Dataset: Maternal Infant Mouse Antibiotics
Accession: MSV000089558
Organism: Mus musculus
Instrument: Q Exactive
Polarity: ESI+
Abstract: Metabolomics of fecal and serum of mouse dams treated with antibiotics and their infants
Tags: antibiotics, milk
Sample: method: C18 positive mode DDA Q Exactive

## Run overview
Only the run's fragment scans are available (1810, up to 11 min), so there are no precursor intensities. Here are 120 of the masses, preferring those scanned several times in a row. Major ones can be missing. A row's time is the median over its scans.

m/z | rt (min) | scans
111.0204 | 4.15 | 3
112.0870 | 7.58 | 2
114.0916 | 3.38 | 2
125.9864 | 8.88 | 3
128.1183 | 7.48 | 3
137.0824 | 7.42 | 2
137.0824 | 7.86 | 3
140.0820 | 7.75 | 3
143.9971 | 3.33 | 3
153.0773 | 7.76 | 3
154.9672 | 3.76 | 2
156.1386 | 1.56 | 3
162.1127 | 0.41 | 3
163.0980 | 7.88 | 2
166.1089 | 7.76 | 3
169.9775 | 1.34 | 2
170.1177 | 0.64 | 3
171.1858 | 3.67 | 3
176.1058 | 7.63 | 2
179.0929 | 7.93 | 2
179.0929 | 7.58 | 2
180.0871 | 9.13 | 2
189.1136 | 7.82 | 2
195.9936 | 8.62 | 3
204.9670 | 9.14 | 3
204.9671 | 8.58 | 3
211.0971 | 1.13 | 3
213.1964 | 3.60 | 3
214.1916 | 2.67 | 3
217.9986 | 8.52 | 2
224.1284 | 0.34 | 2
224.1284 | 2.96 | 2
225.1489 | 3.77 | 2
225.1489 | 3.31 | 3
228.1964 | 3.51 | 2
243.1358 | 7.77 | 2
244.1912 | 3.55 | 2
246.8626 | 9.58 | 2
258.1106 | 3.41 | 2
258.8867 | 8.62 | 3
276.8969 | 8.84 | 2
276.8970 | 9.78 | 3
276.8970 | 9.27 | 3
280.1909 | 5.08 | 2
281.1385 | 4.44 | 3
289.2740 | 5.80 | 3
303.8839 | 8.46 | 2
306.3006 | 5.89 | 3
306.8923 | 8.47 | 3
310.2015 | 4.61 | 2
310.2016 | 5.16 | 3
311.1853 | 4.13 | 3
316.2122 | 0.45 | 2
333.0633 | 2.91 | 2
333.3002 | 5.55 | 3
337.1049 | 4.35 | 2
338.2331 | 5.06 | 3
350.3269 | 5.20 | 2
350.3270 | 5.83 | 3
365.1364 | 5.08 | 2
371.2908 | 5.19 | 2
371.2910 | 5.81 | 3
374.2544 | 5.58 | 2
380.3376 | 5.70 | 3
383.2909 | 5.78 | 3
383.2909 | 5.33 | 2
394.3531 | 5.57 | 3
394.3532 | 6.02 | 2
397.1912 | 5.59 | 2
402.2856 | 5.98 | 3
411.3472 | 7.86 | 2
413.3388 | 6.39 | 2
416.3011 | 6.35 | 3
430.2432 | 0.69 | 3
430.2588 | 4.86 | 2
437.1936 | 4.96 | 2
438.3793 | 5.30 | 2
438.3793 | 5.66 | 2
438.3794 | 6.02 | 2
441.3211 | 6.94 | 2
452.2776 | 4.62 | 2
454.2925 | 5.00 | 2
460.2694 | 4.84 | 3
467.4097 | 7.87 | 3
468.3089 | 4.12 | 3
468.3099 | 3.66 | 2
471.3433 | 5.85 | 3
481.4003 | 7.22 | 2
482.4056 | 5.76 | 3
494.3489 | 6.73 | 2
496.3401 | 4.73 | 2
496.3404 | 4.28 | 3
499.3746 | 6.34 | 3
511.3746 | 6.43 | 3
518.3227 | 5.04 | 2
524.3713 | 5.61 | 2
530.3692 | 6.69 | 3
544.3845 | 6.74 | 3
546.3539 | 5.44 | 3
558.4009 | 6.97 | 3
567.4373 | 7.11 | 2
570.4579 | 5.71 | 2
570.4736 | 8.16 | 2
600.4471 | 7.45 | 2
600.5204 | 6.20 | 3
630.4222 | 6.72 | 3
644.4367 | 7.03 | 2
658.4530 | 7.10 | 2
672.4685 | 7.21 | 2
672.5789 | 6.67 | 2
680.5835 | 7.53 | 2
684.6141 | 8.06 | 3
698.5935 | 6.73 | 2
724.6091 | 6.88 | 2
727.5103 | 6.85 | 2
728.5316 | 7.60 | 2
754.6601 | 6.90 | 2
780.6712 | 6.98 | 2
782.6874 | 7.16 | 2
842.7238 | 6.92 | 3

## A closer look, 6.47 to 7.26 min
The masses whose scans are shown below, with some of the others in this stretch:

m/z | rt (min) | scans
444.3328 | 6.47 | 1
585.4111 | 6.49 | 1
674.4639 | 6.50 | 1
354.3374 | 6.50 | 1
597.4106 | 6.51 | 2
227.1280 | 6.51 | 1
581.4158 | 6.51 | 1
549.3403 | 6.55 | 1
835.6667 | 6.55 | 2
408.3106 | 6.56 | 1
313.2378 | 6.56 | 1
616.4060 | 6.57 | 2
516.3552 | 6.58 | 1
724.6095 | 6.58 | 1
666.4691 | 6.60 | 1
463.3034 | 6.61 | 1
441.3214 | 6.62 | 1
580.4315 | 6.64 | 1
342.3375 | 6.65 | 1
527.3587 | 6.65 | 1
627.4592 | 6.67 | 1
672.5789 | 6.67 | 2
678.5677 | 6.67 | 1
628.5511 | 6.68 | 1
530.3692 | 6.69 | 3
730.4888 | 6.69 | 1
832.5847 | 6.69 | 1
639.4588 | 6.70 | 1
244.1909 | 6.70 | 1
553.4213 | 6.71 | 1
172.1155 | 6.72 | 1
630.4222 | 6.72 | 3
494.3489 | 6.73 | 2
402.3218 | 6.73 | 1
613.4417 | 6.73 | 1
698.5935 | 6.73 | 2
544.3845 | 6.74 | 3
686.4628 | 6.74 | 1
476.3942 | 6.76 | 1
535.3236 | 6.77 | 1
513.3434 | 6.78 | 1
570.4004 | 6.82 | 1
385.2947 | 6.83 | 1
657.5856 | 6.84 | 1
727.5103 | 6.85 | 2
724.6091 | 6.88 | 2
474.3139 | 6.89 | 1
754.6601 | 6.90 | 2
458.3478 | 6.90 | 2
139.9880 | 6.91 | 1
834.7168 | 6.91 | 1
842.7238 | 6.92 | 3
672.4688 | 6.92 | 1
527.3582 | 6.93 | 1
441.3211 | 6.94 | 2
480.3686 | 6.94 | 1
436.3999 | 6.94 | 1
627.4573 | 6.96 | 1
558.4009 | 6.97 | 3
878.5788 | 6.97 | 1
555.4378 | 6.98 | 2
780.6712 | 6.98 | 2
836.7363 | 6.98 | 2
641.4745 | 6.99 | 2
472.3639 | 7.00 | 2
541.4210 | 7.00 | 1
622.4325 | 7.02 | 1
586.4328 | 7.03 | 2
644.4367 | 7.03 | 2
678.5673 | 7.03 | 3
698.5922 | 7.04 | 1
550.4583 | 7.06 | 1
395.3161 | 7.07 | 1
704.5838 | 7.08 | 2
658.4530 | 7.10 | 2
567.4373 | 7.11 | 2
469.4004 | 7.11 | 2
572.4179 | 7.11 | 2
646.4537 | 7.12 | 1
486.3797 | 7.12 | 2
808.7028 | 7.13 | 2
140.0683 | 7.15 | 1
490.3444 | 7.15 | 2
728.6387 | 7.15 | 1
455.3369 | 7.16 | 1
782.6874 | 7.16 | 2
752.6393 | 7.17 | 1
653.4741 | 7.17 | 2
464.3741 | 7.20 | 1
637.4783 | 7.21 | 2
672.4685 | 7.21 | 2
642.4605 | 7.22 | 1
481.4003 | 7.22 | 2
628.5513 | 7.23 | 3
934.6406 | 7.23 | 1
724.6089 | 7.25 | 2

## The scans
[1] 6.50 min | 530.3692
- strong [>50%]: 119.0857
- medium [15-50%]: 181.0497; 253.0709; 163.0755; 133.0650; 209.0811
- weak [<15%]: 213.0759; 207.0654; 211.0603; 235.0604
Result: Best ion formula, uncertain: C28H52NO8+.

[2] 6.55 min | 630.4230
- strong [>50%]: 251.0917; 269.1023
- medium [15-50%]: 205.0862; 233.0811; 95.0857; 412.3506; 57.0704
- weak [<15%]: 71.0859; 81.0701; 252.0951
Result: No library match. No confident formula. By mass alone: 95.0857 C7H11+, 81.0701 C6H9+, 71.0859 C5H11+, 57.0704 C4H9+.

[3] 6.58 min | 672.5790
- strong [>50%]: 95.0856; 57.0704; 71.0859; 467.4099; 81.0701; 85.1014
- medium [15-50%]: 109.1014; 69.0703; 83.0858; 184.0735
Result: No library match. Tentative formulas, best first: C39H78NO7+ 0.75. If C39H78NO7+: fragment formulas: 95.0856 C7H11+, 71.0859 C5H11+, 57.0704 C4H9+.

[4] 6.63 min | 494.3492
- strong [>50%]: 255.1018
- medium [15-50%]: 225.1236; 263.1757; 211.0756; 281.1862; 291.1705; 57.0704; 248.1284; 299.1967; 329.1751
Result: The ion is C28H48NO6+.

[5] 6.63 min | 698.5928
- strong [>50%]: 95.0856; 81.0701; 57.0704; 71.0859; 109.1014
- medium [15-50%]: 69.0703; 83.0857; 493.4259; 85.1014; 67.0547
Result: Peaks explained: 95.0856 C7H11+, 81.0701 C6H9+. Best ion formula, uncertain: C41H80NO7+.

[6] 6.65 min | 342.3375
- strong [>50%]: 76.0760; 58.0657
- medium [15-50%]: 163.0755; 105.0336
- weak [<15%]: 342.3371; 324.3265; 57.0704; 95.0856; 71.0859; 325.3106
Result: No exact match. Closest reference: Lauric isopropanolamide, CCCCCCCCCCCC(=O)NCC(C)O ([M+H]+ 258.2428), shifted by +84.0939 (+C6H12). (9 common, 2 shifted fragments) Likely C21H43NO2, observed as [M+H]+. Likely change: C6H12 more (longer chain). The scaffold is a hypothesis.

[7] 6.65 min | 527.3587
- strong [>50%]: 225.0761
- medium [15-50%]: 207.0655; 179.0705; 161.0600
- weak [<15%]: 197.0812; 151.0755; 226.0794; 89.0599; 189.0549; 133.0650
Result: Best ion formula, uncertain: C29H51O8+. This ion alone may not settle the call.

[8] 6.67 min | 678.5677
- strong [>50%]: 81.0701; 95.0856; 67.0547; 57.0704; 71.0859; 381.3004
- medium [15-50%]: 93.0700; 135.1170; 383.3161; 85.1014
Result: Best ion formula, uncertain: C39H77NNaO6+. This ion alone may not settle the call.

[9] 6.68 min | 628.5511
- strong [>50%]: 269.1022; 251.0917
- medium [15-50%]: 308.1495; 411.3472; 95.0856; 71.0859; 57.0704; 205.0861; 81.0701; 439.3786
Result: Assigned ions: 411.3472 C25H47O4+, 95.0856 C7H11+. The ion is C37H74NO6+.

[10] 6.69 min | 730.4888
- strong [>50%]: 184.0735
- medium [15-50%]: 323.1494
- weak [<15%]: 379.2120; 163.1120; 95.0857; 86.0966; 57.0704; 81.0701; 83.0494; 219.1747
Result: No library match. Tentative formulas, best first: C42H68NO9+ 0.69. The first would be C42H67NO9 as [M+H]+. By mass alone: 163.1120 C11H15O+, 95.0857 C7H11+, 86.0966 C5H12N+, 81.0701 C6H9+, 57.0704 C4H9+.

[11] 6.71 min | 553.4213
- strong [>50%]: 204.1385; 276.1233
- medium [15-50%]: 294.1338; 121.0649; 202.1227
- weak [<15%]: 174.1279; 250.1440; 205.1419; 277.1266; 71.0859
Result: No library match. Tentative formulas, best first: C31H57N2O6+ 0.71. The first would be C31H53NO6 as [M+NH4]+. If C31H57N2O6+: fragments: 294.1338 C15H20NO5+, 276.1233 C15H18NO4+, 204.1385 C13H18NO+, 121.0649 C8H9O+.

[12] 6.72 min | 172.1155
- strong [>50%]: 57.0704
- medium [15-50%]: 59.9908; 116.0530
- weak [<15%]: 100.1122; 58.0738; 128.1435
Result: Fragments: 116.0530 C5H10NS+, 59.9908 CH2NS+, 57.0704 C4H9+. Likely formula C9H17NS ([M+H]+, ion C9H18NS+). Class: Isothiocyanates.
Possible structures for C9H17NS [M+H]+ (probability):
- 0.11 2-isothiocyanato-2,4,4-trimethylpentane, CC(C)(C)CC(C)(C)N=C=S
- 0.05 CC(C)CCCCCN=C=S (in silico)
- 0.05 1-isothiocyanato-2,4,4-trimethylpentane, CC(CN=C=S)CC(C)(C)C
- 0.79 not listed

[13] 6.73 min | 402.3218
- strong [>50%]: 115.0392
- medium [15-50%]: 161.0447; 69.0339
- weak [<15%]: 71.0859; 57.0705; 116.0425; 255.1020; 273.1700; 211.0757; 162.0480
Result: Peaks explained: 161.0447 C6H9O5+, 115.0392 C5H7O3+, 71.0859 C5H11+, 69.0339 C4H5O+, 57.0705 C4H9+. The ion is C22H44NO5+.

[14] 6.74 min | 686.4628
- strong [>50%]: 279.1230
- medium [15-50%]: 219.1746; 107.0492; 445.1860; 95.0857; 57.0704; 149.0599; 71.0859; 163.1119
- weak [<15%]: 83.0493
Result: Likely formula C40H60O8 ([M+NH4]+, ion C40H64NO8+). Class: Benzene and substituted derivatives.
Possible structures for C40H60O8 [M+NH4]+ (probability):
- 0.14 CC(C)(C)c1cc(CCC(=O)OCC2(COC(=O)CCc3cc(C(C)(C)C)c(O)c(C(C)(C)C)c3)COCOC2)cc(C(C)(C)C)c1O (in silico)
- 0.05 CC(COC=O)(COC(=O)CCc1cc(C(C)(C)C)c(O)c(C(C)(C)C)c1)COC(=O)CCc1cc(C(C)(C)C)c(O)c(C(C)(C)C)c1
- 0.81 not listed

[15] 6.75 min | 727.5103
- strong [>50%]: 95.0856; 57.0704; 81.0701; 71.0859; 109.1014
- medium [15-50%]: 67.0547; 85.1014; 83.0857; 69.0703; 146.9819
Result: A weak lead: PC 30:1, C38H74NO8P, [M+Na]+. What was isolated is the M+1 isotope of that ion.

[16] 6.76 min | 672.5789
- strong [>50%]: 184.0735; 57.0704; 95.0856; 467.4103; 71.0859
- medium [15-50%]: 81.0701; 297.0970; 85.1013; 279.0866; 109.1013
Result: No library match. No confident formula. By mass alone: 95.0856 C7H11+, 85.1013 C6H13+, 81.0701 C6H9+, 71.0859 C5H11+, 57.0704 C4H9+.

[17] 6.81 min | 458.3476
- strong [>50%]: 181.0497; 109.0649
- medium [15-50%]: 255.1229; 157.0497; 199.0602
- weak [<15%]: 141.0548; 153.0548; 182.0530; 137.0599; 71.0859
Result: The ion is C25H48NO6+.

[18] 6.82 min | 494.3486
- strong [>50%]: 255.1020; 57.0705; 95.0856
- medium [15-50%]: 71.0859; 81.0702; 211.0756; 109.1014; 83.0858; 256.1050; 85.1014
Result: Best ion formula, uncertain: C28H48NO6+.

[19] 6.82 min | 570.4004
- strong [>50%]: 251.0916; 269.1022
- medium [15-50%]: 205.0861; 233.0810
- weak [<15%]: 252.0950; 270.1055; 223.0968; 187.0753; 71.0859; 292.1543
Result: Likely formula C31H52O8 ([M+NH4]+, ion C31H56NO8+).

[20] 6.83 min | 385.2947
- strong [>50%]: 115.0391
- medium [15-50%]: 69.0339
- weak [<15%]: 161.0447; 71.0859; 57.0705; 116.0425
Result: Likely formula C22H40O5 ([M+H]+, ion C22H41O5+). Class: Fatty Acyls.

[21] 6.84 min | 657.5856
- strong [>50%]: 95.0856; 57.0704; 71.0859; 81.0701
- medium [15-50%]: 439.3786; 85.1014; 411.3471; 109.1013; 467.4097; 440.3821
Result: Best ion formula, uncertain: C39H78NO6+.

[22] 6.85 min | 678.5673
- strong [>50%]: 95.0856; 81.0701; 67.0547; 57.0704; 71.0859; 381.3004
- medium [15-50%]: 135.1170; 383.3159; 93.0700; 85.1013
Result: The ion is C39H77NNaO6+. This ion alone may not settle the call.

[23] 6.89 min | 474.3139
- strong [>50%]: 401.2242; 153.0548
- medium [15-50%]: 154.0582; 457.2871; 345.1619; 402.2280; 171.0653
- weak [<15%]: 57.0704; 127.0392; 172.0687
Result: Best ion formula, uncertain: C28H45NO3P+. This ion alone may not settle the call.

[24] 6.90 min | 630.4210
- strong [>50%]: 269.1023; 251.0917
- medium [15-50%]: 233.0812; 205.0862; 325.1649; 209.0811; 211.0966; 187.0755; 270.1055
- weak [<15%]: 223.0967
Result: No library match. No confident formula.

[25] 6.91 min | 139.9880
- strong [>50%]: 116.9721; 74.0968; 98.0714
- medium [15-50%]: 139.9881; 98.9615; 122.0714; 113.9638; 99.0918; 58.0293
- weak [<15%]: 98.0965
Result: Reads as inorganic or metal-containing ion. This scan alone may not settle the call.

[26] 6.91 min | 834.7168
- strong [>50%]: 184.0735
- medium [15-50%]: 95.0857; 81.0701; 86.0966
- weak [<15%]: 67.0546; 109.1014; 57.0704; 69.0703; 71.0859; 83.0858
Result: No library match. No confident formula. By mass alone: 109.1014 C8H13+, 95.0857 C7H11+, 86.0966 C5H12N+, 81.0701 C6H9+, 67.0546 C5H7+.

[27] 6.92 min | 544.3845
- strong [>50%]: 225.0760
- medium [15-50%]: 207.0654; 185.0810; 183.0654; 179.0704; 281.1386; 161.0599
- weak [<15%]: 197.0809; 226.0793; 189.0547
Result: Likely formula C29H50O8 ([M+NH4]+, ion C29H54NO8+). This scan alone may not settle the call.

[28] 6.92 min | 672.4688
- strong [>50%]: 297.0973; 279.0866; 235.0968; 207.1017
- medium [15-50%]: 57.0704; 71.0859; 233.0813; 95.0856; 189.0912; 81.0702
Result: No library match. No confident formula. By mass alone: 95.0856 C7H11+, 81.0702 C6H9+, 71.0859 C5H11+, 57.0704 C4H9+.

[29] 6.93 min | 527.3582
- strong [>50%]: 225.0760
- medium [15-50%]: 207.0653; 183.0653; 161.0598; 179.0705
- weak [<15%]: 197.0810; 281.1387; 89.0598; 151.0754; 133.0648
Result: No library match. No confident formula. By mass alone: 89.0598 C4H9O2+.

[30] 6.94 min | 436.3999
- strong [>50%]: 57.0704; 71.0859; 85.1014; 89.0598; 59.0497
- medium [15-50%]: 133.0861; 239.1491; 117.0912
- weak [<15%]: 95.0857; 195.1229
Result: [M+NH4]+ of C24H50O5; a weak lead is CCCCCCCCCCCCOCC(C)OCC(C)OCC(C)OCC(C)O or something close to it. Class: Organooxygen compounds.

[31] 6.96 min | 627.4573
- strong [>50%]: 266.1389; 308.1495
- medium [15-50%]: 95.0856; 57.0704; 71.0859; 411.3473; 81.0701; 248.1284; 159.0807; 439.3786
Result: Likely formula C34H59NO8 ([M+NH4]+, ion C34H63N2O8+).

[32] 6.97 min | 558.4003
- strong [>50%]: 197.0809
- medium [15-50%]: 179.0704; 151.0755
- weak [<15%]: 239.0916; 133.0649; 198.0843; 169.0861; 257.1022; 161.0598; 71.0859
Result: Likely formula C30H52O8 ([M+NH4]+, ion C30H56NO8+).

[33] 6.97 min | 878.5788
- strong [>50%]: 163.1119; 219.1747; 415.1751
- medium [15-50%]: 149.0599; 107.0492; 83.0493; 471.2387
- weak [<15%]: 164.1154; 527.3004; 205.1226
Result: Likely formula C52H76O10 ([M+NH4]+, ion C52H80NO10+). This scan alone may not settle the call.

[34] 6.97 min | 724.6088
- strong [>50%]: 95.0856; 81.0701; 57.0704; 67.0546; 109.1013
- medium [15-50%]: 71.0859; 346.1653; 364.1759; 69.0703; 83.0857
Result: Best ion formula, uncertain: C43H82NO7+.

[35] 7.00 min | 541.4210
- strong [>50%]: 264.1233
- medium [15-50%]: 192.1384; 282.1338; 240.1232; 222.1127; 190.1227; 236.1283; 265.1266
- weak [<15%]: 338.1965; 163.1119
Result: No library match. Tentative formulas, best first: C30H57N2O6+ 0.49. By mass alone: 163.1119 C11H15O+.

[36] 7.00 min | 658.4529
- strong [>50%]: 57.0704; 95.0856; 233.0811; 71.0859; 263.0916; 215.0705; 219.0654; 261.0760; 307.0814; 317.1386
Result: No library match. No confident formula. By mass alone: 95.0856 C7H11+, 71.0859 C5H11+, 57.0704 C4H9+.

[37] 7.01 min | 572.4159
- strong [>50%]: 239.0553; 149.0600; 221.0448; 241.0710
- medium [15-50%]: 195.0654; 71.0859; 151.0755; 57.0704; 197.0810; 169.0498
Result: Best ion formula, uncertain: C31H58NO8+.

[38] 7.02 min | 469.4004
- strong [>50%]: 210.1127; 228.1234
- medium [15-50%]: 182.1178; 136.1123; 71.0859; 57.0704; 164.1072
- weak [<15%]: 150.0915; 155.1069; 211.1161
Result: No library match. Tentative formulas, best first: C27H53N2O4+ 0.82. If C27H53N2O4+: fragment formulas: 228.1234 C11H18NO4+, 210.1127 C11H16NO3+, 182.1178 C10H16NO2+, 136.1123 C9H14N+.

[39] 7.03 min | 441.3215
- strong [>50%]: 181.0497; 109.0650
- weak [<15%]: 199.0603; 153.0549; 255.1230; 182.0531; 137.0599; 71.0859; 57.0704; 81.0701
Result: Best ion formula, uncertain: C25H45O6+.
Possible structures for C25H44O6 [M+H]+ (probability):
- 0.09 3,4-bis(2-ethylhexoxycarbonyl)cyclohexane-1-carboxylic acid, CCCCC(CC)COC(=O)C1CCC(C(=O)O)CC1C(=O)OCC(CC)CCCC
- 0.05 3,5-bis(2-ethylhexoxycarbonyl)cyclohexane-1-carboxylic acid, CCCCC(CC)COC(=O)C1CC(C(=O)O)CC(C(=O)OCC(CC)CCCC)C1
- 0.05 2,5-bis(2-ethylhexoxycarbonyl)cyclohexane-1-carboxylic acid, CCCCC(CC)COC(=O)C1CCC(C(=O)OCC(CC)CCCC)C(C(=O)O)C1
- 0.04 CC(C)CCCCCOC(=O)C1CCC(C(=O)O)CC1C(=O)OCCCCCC(C)C
- 0.03 3,4-bis(octoxycarbonyl)cyclohexane-1-carboxylic acid, CCCCCCCCOC(=O)C1CCC(C(=O)O)CC1C(=O)OCCCCCCCC
- 0.74 not listed

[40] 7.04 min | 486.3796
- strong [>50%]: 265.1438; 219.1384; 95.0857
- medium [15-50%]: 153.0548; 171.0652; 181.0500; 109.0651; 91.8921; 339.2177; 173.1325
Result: Likely formula C27H48O6 ([M+NH4]+, ion C27H52NO6+). Class: Fatty Acyls.

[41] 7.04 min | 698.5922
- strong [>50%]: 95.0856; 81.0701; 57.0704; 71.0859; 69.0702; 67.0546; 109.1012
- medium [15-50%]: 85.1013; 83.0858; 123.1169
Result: Peaks explained: 95.0856 C7H11+, 81.0701 C6H9+, 57.0704 C4H9+. Best ion formula, uncertain: C41H80NO7+.

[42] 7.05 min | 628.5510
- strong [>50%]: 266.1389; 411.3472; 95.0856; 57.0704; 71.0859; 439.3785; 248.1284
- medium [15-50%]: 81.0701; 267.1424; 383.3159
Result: The ion is C37H74NO6+. Class: Glycerolipids.

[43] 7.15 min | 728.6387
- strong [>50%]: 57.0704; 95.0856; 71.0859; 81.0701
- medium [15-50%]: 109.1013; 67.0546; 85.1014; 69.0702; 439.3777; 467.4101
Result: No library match. Tentative formulas, best first: C43H86NO7+ 0.48. By mass alone: 109.1013 C8H13+, 95.0856 C7H11+, 81.0701 C6H9+, 71.0859 C5H11+, 57.0704 C4H9+.

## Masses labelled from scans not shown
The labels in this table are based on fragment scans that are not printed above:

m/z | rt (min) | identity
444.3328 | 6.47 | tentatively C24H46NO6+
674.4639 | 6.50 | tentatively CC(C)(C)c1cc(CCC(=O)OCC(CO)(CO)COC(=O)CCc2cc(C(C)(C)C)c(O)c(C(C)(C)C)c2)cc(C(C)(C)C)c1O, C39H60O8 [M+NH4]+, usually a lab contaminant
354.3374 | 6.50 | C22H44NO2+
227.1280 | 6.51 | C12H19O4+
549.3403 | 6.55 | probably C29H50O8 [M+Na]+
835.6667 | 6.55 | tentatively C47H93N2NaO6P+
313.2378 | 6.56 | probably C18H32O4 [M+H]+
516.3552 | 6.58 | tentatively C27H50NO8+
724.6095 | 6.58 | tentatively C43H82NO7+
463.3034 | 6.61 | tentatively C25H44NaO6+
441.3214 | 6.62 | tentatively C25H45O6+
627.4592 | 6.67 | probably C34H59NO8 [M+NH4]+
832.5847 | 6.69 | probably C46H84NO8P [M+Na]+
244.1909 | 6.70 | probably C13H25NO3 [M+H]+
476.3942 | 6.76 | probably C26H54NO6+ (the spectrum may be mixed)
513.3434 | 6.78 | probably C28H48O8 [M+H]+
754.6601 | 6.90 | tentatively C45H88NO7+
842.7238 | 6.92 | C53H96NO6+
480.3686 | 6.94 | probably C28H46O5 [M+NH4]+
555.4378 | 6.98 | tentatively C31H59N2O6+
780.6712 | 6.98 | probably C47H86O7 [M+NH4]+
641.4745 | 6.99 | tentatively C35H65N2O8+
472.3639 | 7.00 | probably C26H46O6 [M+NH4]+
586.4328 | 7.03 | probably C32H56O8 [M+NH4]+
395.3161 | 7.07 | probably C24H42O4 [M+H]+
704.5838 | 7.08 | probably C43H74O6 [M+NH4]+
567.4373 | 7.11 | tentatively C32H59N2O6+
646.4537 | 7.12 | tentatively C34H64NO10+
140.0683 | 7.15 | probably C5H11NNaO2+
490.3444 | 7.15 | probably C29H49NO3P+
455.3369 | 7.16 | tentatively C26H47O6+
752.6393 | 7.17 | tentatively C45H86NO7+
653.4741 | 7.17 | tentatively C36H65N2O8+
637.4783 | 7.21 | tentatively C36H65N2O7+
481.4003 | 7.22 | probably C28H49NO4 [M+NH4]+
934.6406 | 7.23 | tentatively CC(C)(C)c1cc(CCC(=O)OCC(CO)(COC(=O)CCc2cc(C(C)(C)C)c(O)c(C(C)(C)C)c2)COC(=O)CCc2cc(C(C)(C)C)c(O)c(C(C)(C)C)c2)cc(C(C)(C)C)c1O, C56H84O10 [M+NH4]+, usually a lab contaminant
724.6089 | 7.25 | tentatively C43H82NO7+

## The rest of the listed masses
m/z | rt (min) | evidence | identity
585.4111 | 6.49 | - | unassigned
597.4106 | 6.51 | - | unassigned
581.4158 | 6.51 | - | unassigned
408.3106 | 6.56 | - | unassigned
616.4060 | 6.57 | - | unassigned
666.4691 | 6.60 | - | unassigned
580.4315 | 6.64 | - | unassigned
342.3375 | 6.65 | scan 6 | probably C21H43NO2 [M+H]+
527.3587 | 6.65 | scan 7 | tentatively C29H51O8+
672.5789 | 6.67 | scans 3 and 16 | unassigned
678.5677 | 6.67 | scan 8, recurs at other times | tentatively C39H77NNaO6+ (perhaps background, or a peak's tail)
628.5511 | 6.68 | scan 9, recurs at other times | C37H74NO6+ (perhaps background, or a peak's tail)
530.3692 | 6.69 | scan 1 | tentatively C28H52NO8+
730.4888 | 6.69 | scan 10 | unassigned
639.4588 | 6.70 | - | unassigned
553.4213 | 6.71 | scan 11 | unassigned
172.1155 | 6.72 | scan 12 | probably C9H17NS [M+H]+
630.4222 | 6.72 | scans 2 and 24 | unassigned
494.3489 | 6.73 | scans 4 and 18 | probably C28H48NO6+
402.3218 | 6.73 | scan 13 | C22H44NO5+
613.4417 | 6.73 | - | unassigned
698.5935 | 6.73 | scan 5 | tentatively C41H80NO7+
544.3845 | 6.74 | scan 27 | probably C29H50O8 [M+NH4]+
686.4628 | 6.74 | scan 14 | probably C40H60O8 [M+NH4]+
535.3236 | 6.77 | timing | probably [M+Na]+ of the molecule that gives 513.3434 (C28H48O8)
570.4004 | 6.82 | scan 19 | probably C31H52O8 [M+NH4]+
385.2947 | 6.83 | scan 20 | probably C22H40O5 [M+H]+
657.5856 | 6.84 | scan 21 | perhaps an isotope peak of C39H78NO6+
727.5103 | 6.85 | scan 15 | perhaps an isotope peak of C38H74NNaO8P+
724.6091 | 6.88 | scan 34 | tentatively C43H82NO7+
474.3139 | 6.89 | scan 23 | tentatively C28H45NO3P+
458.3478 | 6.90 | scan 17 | C25H48NO6+
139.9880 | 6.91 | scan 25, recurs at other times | probably an inorganic or metal-containing ion (perhaps background, or a peak's tail)
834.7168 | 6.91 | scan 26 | unassigned
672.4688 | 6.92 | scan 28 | unassigned
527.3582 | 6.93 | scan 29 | unassigned
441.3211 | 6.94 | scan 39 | tentatively C25H45O6+
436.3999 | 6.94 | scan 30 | tentatively CCCCCCCCCCCCOCC(C)OCC(C)OCC(C)OCC(C)O or an isomer, C24H50O5 [M+NH4]+, usually a lab contaminant
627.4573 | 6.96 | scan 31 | probably C34H59NO8 [M+NH4]+
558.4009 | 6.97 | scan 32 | probably C30H52O8 [M+NH4]+
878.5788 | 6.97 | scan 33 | probably C52H76O10 [M+NH4]+
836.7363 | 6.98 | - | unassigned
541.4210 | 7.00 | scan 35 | unassigned
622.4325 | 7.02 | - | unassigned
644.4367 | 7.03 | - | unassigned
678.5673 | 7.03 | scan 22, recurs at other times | probably C39H77NNaO6+ (perhaps background, or a peak's tail)
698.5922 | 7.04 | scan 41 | tentatively C41H80NO7+
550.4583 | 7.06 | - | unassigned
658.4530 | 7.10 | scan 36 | unassigned
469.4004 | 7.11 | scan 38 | unassigned
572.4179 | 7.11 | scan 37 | tentatively C31H58NO8+
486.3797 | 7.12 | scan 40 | probably C27H48O6 [M+NH4]+
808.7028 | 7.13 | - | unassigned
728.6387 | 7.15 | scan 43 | unassigned
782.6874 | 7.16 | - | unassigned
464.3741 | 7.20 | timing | probably [M+H]+ of the molecule that gives 481.4003 (C28H49NO4)
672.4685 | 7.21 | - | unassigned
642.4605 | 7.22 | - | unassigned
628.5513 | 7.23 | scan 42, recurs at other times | C37H74NO6+ (perhaps background, or a peak's tail)

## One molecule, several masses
- At 6.78 min, 2 masses probably come from one molecule, C28H48O8: 513.3434 [M+H]+ and 535.3236 [M+Na]+.
- At 7.22 min, 2 masses probably come from one molecule, C28H49NO4: 481.4003 [M+NH4]+ and 464.3741 [M+H]+.